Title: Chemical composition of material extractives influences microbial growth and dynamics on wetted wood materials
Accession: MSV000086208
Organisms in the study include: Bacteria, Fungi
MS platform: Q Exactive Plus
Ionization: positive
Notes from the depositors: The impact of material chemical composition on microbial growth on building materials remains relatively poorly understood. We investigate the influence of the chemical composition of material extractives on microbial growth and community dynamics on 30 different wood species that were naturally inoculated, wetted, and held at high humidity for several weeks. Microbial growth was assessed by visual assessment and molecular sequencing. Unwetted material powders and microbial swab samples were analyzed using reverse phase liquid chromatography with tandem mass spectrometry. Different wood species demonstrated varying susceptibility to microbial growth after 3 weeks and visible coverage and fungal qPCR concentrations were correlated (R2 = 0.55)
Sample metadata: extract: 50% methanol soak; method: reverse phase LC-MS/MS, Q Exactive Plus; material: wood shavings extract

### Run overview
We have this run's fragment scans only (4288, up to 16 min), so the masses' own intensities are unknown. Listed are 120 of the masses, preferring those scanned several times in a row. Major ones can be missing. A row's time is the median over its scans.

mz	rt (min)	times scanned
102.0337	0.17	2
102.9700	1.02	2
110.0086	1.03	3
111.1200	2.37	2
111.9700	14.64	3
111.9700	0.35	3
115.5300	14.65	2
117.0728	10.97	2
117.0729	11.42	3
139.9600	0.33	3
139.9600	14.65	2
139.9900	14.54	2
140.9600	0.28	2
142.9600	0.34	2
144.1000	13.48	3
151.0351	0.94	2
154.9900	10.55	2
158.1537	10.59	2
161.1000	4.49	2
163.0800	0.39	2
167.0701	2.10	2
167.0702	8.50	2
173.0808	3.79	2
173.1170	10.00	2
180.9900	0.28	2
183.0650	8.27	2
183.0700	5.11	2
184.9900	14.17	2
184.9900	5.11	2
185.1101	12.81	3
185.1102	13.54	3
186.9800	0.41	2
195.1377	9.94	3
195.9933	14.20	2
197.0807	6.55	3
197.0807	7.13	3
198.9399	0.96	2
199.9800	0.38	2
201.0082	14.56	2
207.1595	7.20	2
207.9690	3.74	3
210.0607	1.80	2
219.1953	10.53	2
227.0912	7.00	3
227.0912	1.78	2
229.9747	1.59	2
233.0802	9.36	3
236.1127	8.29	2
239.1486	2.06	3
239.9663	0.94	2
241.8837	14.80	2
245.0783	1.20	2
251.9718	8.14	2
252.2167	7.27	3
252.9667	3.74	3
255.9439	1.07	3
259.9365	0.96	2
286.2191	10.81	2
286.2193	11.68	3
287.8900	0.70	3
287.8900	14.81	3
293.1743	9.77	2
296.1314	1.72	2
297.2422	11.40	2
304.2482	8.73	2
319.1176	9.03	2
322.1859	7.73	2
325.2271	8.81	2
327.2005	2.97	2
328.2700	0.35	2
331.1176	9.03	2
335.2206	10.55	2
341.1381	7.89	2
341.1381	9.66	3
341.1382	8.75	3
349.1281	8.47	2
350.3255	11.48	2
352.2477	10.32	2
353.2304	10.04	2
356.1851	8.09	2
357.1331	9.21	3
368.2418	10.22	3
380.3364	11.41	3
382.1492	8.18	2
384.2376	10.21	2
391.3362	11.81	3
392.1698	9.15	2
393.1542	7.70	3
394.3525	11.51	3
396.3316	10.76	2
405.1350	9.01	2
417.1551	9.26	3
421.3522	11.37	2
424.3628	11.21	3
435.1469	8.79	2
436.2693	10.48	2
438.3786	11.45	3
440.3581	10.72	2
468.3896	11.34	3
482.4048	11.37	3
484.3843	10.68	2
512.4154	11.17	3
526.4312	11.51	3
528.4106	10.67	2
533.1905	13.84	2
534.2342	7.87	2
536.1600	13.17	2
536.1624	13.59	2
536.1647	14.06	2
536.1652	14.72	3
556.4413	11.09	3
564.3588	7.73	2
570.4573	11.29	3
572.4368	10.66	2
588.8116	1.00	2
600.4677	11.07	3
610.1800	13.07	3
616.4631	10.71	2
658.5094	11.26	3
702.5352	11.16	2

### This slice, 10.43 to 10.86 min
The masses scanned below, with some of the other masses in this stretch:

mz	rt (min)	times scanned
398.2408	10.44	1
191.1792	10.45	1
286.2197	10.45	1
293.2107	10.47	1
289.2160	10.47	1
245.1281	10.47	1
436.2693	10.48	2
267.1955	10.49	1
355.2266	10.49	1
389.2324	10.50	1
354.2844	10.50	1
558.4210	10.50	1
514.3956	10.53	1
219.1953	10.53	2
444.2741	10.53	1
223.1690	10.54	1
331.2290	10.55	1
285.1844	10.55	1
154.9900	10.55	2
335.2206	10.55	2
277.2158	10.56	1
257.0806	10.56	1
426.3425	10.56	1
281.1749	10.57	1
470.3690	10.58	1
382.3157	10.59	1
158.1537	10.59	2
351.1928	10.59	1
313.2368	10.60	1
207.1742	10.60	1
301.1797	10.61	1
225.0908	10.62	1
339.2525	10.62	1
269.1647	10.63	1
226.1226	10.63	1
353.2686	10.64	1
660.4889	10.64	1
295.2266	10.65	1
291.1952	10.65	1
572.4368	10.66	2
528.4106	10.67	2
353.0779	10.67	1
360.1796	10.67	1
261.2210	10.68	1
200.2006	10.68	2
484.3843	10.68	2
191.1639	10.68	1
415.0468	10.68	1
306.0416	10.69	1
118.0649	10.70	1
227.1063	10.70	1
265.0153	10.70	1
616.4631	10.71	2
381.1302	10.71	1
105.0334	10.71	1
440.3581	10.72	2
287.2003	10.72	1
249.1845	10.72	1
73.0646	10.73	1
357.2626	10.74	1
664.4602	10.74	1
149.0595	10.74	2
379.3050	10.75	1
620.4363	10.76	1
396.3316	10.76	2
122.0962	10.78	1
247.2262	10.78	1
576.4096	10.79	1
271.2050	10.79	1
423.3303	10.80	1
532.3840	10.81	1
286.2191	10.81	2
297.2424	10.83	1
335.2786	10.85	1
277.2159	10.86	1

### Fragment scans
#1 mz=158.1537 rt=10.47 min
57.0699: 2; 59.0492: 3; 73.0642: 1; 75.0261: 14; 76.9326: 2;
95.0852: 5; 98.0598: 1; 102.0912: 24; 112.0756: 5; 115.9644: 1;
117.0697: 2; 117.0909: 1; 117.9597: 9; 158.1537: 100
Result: Precursor loses C4H8 to 102.0912. Assigned product ions: 102.0912 C5H12NO+, 95.0852 C7H11+, 73.0642 C4H9O+, 59.0492 C3H7O+, 57.0699 C4H9+. Likely formula C9H19NO ([M+H]+, ion C9H20NO+).

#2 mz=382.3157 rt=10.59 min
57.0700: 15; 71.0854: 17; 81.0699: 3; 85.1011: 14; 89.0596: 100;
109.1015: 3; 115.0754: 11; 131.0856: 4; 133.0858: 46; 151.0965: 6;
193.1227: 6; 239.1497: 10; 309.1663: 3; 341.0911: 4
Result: Fragments: 133.0858 C6H13O3+, 89.0596 C4H9O2+, 71.0854 C5H11+. [M+NH4]+ of C19H40O6; a weak lead is 3,6,9,12,15-Pentaoxatetracosan-1-ol, CCCCCCCCCOCCOCCOCCOCCOCCO or something close to it. Class: Organooxygen compounds.
Ranked candidates for C19H40O6 [M+NH4]+:
3,6,9,12,15-Pentaoxatetracosan-1-ol, CCCCCCCCCOCCOCCOCCOCCOCCO (37%)
CCC(C)CCCCCOCCOCCOCCOCCOCCO (7%)
CCCCCCC(C)COCCOCCOCCOCCOCCO (7%)
CCCC(C)CCCCOCCOCCOCCOCCOCCO (5%)
CCCCCC(C)CCOCCOCCOCCOCCOCCO (5%)
something else (39%)

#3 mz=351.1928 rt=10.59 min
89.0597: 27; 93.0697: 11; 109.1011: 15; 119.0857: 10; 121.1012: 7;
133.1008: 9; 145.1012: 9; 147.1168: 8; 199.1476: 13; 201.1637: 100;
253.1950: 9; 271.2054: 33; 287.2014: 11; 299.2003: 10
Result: The ion is C18H32KO4+. This ion alone may not settle the call.

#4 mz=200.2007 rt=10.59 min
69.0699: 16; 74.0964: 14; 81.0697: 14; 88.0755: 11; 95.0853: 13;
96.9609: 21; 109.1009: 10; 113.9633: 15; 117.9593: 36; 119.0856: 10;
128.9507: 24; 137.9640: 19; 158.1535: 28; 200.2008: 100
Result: Precursor loses C3H6 to 158.1535. Fragments: 158.1535 C9H20NO+, 81.0697 C6H9+, 74.0964 C4H12N+, 69.0699 C5H9+. Likely formula C12H25NO ([M+H]+, ion C12H26NO+).

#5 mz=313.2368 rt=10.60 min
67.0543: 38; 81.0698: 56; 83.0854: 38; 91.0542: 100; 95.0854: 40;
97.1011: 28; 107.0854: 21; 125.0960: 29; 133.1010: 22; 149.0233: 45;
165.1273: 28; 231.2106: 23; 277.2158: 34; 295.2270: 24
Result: Fragment formulas: 277.2158 C18H29O2+, 95.0854 C7H11+, 91.0542 C7H7+, 83.0854 C6H11+, 81.0698 C6H9+, 67.0543 C5H7+. The ion is C18H33O4+.

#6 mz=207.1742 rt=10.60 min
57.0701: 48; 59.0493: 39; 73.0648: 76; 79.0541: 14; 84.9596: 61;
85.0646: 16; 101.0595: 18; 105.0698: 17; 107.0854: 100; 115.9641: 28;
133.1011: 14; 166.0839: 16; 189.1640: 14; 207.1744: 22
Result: Fragments: 107.0854 C8H11+, 73.0648 C4H9O+. The ion is C14H23O+.

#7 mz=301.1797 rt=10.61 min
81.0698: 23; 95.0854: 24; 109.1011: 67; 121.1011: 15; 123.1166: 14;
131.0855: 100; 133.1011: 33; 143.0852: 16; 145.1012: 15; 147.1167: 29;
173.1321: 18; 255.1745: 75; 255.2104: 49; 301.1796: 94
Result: Fragment formulas: 255.1745 C18H23O+, 131.0855 C10H11+, 109.1011 C8H13+. Likely formula C19H24O3 ([M+H]+, ion C19H25O3+). Class: Prenol lipids.
Ranked candidates for C19H24O3 [M+H]+:
Angustanoic acid G, CC(=O)c1ccc2c(c1)CCC1C(C)(C(=O)O)CCCC21C (49%)
something else (51%)

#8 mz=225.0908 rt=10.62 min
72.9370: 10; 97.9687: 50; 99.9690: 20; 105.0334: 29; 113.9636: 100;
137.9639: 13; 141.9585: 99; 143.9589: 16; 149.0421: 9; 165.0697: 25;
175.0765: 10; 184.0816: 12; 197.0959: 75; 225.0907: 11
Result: Precursor loses CO to 197.0959, C2H4O2 to 165.0697. Ion formula probably C15H13O2+. A better scan would help confirm this. Much of the strong signal is not assigned to this ion.

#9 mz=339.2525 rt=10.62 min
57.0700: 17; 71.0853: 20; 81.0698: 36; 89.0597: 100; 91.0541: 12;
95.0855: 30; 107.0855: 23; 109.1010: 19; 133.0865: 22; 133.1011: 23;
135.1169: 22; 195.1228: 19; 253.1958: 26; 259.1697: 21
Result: Likely formula C20H34O4 ([M+H]+, ion C20H35O4+).
Ranked candidates for C20H34O4 [M+H]+:
aphidicolin, CC1(CO)C(O)CCC2(C)C1CCC1CC3CC12CCC3(O)CO (17%)
something else (83%)

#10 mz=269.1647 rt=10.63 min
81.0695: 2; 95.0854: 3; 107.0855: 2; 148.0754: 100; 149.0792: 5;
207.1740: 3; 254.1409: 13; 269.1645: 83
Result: Best structure, with high confidence: Michler`s ketone, CN(C)c1ccc(C(=O)c2ccc(N(C)C)cc2)cc1 (C17H20N2O, [M+H]+).
Ranked candidates for C17H20N2O [M+H]+:
Michler`s ketone, CN(C)c1ccc(C(=O)c2ccc(N(C)C)cc2)cc1 (95%)
something else (5%)

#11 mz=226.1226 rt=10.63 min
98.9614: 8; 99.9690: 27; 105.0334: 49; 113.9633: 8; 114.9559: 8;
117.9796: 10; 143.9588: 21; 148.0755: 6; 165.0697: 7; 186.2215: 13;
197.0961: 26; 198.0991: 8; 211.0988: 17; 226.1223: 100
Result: Precursor loses C6H6 to 148.0755. Fragments: 197.0961 C14H13O+, 165.0697 C13H9+, 148.0755 C9H10NO+, 105.0334 C7H5O+. [M+H]+ of C15H15NO; a weak lead is [4-(dimethylamino)phenyl]-phenylmethanone, CN(C)c1ccc(C(=O)c2ccccc2)cc1 or something close to it.

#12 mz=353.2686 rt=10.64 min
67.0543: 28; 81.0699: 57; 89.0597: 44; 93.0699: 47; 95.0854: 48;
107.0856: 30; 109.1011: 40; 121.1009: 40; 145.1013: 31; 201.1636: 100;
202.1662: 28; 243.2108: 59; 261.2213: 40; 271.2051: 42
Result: Assigned ions: 243.2108 C18H27+, 95.0854 C7H11+, 81.0699 C6H9+. The ion is C21H37O4+.

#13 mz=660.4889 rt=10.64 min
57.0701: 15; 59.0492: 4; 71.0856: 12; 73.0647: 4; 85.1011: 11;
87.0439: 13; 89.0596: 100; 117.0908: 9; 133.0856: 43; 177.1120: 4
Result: Assigned product ions: 133.0856 C6H13O3+, 89.0596 C4H9O2+, 57.0701 C4H9+. [M+NH4]+ of C32H66O12; a weak lead is CCCCCCCCCCOCCOCCOCCOCCOCCOCCOCCOCCOCCOCCOCCO or something close to it. Class: Organooxygen compounds.

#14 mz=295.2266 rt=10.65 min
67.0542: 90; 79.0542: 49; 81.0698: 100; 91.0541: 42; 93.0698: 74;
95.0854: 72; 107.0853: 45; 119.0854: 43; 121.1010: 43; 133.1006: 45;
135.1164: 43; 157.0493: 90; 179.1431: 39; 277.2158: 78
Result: Assigned ions: 81.0698 C6H9+, 67.0542 C5H7+. The ion is C18H31O3+.

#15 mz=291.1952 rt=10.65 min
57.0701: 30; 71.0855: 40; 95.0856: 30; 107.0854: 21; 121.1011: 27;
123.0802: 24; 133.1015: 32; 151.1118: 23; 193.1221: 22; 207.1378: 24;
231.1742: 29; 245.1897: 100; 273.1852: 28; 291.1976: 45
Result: Assigned product ions: 245.1897 C17H25O+, 231.1742 C16H23O+, 133.1015 C10H13+, 95.0856 C7H11+, 71.0855 C5H11+, 57.0701 C4H9+. The ion is C18H27O3+.

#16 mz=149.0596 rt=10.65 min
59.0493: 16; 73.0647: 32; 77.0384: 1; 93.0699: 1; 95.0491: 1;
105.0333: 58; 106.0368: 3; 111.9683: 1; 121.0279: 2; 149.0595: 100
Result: Assigned ions: 121.0279 C7H5O2+, 105.0333 C7H5O+. The ion is C9H9O2+.

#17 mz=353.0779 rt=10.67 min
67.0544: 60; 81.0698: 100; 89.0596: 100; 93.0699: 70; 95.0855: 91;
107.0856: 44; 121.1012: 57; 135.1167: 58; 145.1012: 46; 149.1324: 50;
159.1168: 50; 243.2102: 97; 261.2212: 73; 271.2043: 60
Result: Fragments with one fitting formula: 95.0855 C7H11+, 93.0699 C7H9+, 89.0596 C4H9O2+, 81.0698 C6H9+, 67.0544 C5H7+.

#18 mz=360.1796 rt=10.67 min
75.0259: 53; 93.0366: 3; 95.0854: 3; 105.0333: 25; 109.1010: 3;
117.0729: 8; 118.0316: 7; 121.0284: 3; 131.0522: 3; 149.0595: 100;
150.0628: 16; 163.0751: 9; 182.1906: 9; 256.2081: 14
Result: Ion formula probably C20H26NO5+.

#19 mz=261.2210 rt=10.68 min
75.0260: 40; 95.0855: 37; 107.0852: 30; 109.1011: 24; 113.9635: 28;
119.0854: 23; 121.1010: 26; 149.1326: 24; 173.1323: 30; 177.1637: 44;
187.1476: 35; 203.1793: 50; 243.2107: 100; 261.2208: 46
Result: Assigned product ions: 243.2107 C18H27+, 203.1793 C15H23+, 177.1637 C13H21+. The ion is C18H29O+.

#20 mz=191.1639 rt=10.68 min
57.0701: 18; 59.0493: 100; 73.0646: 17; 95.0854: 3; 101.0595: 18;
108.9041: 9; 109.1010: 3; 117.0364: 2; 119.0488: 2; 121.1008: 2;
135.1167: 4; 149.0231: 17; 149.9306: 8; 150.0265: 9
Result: Assigned ions: 101.0595 C5H9O2+, 59.0493 C3H7O+, 57.0701 C4H9+. Likely formula C10H22O3 ([M+H]+, ion C10H23O3+). Class: Organooxygen compounds.
Ranked candidates for C10H22O3 [M+H]+:
1-(1-butoxypropan-2-yloxy)propan-2-ol, CCCCOCC(C)OCC(C)O (17%)
3-(3-butoxypropoxy)propan-1-ol, CCCCOCCCOCCCO (in silico) (3%)
something else (80%)

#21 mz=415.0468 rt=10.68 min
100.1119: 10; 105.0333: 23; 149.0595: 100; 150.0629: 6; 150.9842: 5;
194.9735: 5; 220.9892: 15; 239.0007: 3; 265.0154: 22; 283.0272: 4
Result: Fragments with one fitting formula: 100.1119 C6H14N+. Ranked ion formulas (unconfirmed): C15H16ClN4O6S+, score 0.10.

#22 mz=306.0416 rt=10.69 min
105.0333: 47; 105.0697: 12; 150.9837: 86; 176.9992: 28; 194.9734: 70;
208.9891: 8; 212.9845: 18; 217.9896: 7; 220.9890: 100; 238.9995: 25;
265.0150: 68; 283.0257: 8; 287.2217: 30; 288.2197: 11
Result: Likely iron adduct ion: FeC13H16NO4+.

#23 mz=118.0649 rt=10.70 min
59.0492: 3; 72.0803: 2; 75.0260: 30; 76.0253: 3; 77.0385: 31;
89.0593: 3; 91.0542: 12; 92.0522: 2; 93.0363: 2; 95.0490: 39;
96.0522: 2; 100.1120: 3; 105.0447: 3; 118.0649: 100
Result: Precursor loses HCN to 91.0542. Assigned ions: 91.0542 C7H7+, 77.0385 C6H5+. The ion is C8H8N+.

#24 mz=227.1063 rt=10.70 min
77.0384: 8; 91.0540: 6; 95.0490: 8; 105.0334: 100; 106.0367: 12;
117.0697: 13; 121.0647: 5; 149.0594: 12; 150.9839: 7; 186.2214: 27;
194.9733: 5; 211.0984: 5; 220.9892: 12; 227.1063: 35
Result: Assigned ions: 149.0594 C9H9O2+, 117.0697 C9H9+, 105.0334 C7H5O+, 95.0490 C6H7O+. Likely formula C15H14O2 ([M+H]+, ion C15H15O2+).

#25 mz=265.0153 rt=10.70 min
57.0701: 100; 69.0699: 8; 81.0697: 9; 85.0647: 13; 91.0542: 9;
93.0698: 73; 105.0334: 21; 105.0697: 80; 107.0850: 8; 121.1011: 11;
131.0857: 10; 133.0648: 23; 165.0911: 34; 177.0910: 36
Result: Fragments with one fitting formula: 91.0542 C7H7+, 57.0701 C4H9+.

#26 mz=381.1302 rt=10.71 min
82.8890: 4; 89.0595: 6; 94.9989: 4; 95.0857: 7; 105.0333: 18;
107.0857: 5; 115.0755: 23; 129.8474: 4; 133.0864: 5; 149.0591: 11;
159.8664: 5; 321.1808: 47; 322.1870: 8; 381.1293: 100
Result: Assigned ions: 149.0591 C9H9O2+, 115.0755 C6H11O2+, 105.0333 C7H5O+. Ion formula probably C20H22NaO6+.

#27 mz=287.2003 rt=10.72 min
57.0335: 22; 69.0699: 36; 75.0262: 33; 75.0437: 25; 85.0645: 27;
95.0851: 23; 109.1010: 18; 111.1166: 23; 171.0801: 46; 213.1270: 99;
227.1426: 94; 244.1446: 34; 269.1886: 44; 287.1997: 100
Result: Assigned product ions: 227.1426 C16H19O+, 213.1270 C15H17O+, 171.0801 C12H11O+. The ion is C19H27O2+. Class: Prenol lipids.

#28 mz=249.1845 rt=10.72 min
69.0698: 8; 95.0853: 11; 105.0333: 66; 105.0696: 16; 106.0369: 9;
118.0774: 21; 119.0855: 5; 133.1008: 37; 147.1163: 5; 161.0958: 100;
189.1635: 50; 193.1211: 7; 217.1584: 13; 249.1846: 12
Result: Fragment formulas: 161.0958 C11H13O+, 105.0333 C7H5O+. The ion is C16H25O2+.

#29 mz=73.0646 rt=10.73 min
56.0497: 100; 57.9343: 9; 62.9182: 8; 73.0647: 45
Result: The ion is C4H9O+. Possibly formed in the source.

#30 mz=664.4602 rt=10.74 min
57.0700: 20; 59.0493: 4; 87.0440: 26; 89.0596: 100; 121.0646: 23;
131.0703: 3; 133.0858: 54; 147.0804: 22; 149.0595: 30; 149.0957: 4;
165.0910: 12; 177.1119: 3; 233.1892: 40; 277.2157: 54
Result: Fragments: 277.2157 C18H29O2+, 233.1892 C16H25O+, 133.0858 C6H13O3+, 89.0596 C4H9O2+. Likely formula C34H62O11 ([M+NH4]+, ion C34H66NO11+).
Ranked candidates for C34H62O11 [M+NH4]+:
Oxtoxynol-10, CC(C)(C)CC(C)(C)c1ccc(OCCOCCOCCOCCOCCOCCOCCOCCOCCOCCO)cc1 (48%)
CCCCCCCCc1ccc(OCCOCCOCCOCCOCCOCCOCCOCCOCCOCCO)cc1 (10%)
something else (42%)

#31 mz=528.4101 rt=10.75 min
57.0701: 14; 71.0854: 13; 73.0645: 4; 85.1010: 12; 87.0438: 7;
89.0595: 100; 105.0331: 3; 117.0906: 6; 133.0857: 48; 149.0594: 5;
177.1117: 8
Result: Assigned product ions: 133.0857 C6H13O3+, 89.0595 C4H9O2+. [M+NH4]+ of C26H54O9; probably CCCCCCCCCCOCCOCCOCCOCCOCCOCCOCCOCCO or a near isomer. Class: Organooxygen compounds.

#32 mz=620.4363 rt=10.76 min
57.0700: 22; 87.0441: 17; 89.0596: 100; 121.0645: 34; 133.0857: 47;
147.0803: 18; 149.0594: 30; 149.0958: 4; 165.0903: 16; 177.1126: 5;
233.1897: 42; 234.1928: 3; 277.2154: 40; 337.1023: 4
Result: Fragments: 277.2154 C18H29O2+, 233.1897 C16H25O+, 133.0857 C6H13O3+, 89.0596 C4H9O2+. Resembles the [M+NH4]+ spectrum of Nonoxynol-9 (CCCCCCCCCc1ccc(OCCOCCOCCOCCOCCOCCOCCOCCOCCO)cc1, m/z 634.4525); the precursor differs by -CH2. So [M+NH4]+ of C32H58O10. The link is tentative.

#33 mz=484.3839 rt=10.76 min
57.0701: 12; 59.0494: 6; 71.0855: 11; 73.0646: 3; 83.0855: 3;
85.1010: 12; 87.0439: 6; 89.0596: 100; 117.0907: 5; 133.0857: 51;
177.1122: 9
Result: Assigned ions: 133.0857 C6H13O3+, 89.0596 C4H9O2+, 57.0701 C4H9+. [M+NH4]+ of C24H50O8; a weak lead is CCCCCCCCCCOCCOCCOCCOCCOCCOCCOCCO or something close to it.

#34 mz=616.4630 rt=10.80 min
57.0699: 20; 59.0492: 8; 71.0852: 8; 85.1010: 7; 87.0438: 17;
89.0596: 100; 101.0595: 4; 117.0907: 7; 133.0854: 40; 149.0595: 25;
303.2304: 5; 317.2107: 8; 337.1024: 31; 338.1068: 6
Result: Assigned ions: 133.0854 C6H13O3+, 89.0596 C4H9O2+. Likely formula C30H62O11 ([M+NH4]+, ion C30H66NO11+). Class: Organooxygen compounds.
Ranked candidates for C30H62O11 [M+NH4]+:
CCCCCCCCCCOCCOCCOCCOCCOCCOCCOCCOCCOCCOCCO (46%)
something else (54%)

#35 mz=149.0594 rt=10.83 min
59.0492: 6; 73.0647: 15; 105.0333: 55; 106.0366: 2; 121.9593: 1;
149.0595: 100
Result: The ion is C9H9O2+.
Ranked candidates:
2-Hydroxyethyl benzoate, O=C(OCCO)c1ccccc1 as [M+H-H2O]+ (18%)
Vinyl benzoate, C=COC(=O)c1ccccc1 as [M+H]+ (5%)
Cinnamic acid, O=C(O)C=Cc1ccccc1 as [M+H]+ (4%)
something else (73%)

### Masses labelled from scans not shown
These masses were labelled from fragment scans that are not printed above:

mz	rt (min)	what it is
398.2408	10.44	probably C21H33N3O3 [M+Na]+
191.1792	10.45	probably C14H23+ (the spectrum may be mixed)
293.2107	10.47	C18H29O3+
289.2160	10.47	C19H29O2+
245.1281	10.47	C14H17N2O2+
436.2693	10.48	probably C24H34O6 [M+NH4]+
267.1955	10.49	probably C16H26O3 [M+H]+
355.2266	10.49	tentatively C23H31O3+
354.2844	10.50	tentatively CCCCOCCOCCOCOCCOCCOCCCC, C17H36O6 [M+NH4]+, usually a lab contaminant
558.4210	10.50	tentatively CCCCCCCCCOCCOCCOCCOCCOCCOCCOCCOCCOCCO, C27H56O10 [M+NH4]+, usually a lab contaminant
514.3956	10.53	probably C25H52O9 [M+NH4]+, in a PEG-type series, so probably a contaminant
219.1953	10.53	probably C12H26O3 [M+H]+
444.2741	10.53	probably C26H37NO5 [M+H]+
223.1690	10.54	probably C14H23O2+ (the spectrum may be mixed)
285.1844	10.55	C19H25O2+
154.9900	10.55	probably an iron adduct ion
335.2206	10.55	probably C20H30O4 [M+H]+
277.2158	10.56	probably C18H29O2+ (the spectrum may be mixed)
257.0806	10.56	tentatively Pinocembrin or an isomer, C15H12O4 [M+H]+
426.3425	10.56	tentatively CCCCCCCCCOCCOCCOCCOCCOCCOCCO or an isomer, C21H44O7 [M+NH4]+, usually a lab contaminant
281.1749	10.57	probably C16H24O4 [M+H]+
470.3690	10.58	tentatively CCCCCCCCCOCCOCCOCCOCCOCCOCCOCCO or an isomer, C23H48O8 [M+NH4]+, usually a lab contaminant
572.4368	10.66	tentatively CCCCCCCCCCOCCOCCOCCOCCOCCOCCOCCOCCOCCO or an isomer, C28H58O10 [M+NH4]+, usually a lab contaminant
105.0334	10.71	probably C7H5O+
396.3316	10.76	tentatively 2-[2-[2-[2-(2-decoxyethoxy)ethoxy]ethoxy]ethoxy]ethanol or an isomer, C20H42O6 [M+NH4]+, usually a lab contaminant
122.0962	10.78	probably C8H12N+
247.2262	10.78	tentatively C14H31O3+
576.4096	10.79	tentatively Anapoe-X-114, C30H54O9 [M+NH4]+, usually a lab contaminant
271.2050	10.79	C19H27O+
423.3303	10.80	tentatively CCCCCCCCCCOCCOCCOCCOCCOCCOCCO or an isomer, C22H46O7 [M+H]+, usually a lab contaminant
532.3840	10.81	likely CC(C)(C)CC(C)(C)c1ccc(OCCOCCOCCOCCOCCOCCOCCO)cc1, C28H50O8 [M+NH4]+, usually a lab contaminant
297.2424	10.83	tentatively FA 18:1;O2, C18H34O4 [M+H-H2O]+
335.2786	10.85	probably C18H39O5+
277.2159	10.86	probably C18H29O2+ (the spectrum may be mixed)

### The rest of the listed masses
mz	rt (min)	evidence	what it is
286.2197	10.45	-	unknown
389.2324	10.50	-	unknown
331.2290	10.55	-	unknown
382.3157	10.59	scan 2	tentatively 3,6,9,12,15-Pentaoxatetracosan-1-ol or an isomer, C19H40O6 [M+NH4]+, usually a lab contaminant
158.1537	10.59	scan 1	probably C9H19NO [M+H]+
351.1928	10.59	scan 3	probably C18H32KO4+
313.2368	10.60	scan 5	C18H33O4+
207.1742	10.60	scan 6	C14H23O+
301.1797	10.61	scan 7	probably C19H24O3 [M+H]+
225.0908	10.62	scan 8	tentatively C15H13O2+ (the spectrum may be mixed)
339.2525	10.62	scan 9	probably C20H34O4 [M+H]+
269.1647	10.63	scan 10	Michler`s ketone, C17H20N2O [M+H]+, usually a lab contaminant
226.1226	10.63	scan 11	tentatively [4-(dimethylamino)phenyl]-phenylmethanone or an isomer, C15H15NO [M+H]+, usually a lab contaminant
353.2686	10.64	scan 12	C21H37O4+
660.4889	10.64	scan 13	tentatively CCCCCCCCCCOCCOCCOCCOCCOCCOCCOCCOCCOCCOCCOCCO or an isomer, C32H66O12 [M+NH4]+, usually a lab contaminant
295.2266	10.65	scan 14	C18H31O3+
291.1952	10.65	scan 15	C18H27O3+
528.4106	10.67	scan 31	likely CCCCCCCCCCOCCOCCOCCOCCOCCOCCOCCOCCO or an isomer, C26H54O9 [M+NH4]+, usually a lab contaminant
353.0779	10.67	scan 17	unknown
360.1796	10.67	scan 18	tentatively C20H26NO5+
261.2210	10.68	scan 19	C18H29O+
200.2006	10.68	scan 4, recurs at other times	probably C12H25NO [M+H]+ (perhaps background, or a peak's tail)
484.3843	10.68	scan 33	tentatively CCCCCCCCCCOCCOCCOCCOCCOCCOCCOCCO or an isomer, C24H50O8 [M+NH4]+, usually a lab contaminant
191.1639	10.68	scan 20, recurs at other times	probably C10H22O3 [M+H]+ (perhaps background, or a peak's tail)
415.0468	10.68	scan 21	unknown
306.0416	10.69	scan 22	probably an iron adduct ion
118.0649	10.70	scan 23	probably C8H8N+
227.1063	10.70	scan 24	probably C15H14O2 [M+H]+
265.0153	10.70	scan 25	unknown
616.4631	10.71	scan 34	probably C30H62O11 [M+NH4]+, in a PEG-type series, so probably a contaminant
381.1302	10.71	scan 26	tentatively C20H22NaO6+
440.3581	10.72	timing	probably [M+NH4]+ of the molecule that gives 423.3303 (tentatively CCCCCCCCCCOCCOCCOCCOCCOCCOCCO or an isomer), usually a lab contaminant
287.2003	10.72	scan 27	C19H27O2+
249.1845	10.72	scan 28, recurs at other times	C16H25O2+ (perhaps background, or a peak's tail)
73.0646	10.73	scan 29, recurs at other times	probably C4H9O+ (perhaps background, or a peak's tail)
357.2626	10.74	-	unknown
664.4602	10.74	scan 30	probably C34H62O11 [M+NH4]+, in a PEG-type series, so probably a contaminant
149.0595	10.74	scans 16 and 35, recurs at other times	C9H9O2+ (perhaps background, or a peak's tail)
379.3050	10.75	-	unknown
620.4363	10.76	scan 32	probably C32H58O10 [M+NH4]+, in a PEG-type series, so probably a contaminant
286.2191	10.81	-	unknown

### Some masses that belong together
- At 10.80 min, 2 masses probably come from one molecule, tentatively CCCCCCCCCCOCCOCCOCCOCCOCCOCCO or an isomer (C22H46O7), usually a lab contaminant: 423.3303 [M+H]+ and 440.3581 [M+NH4]+.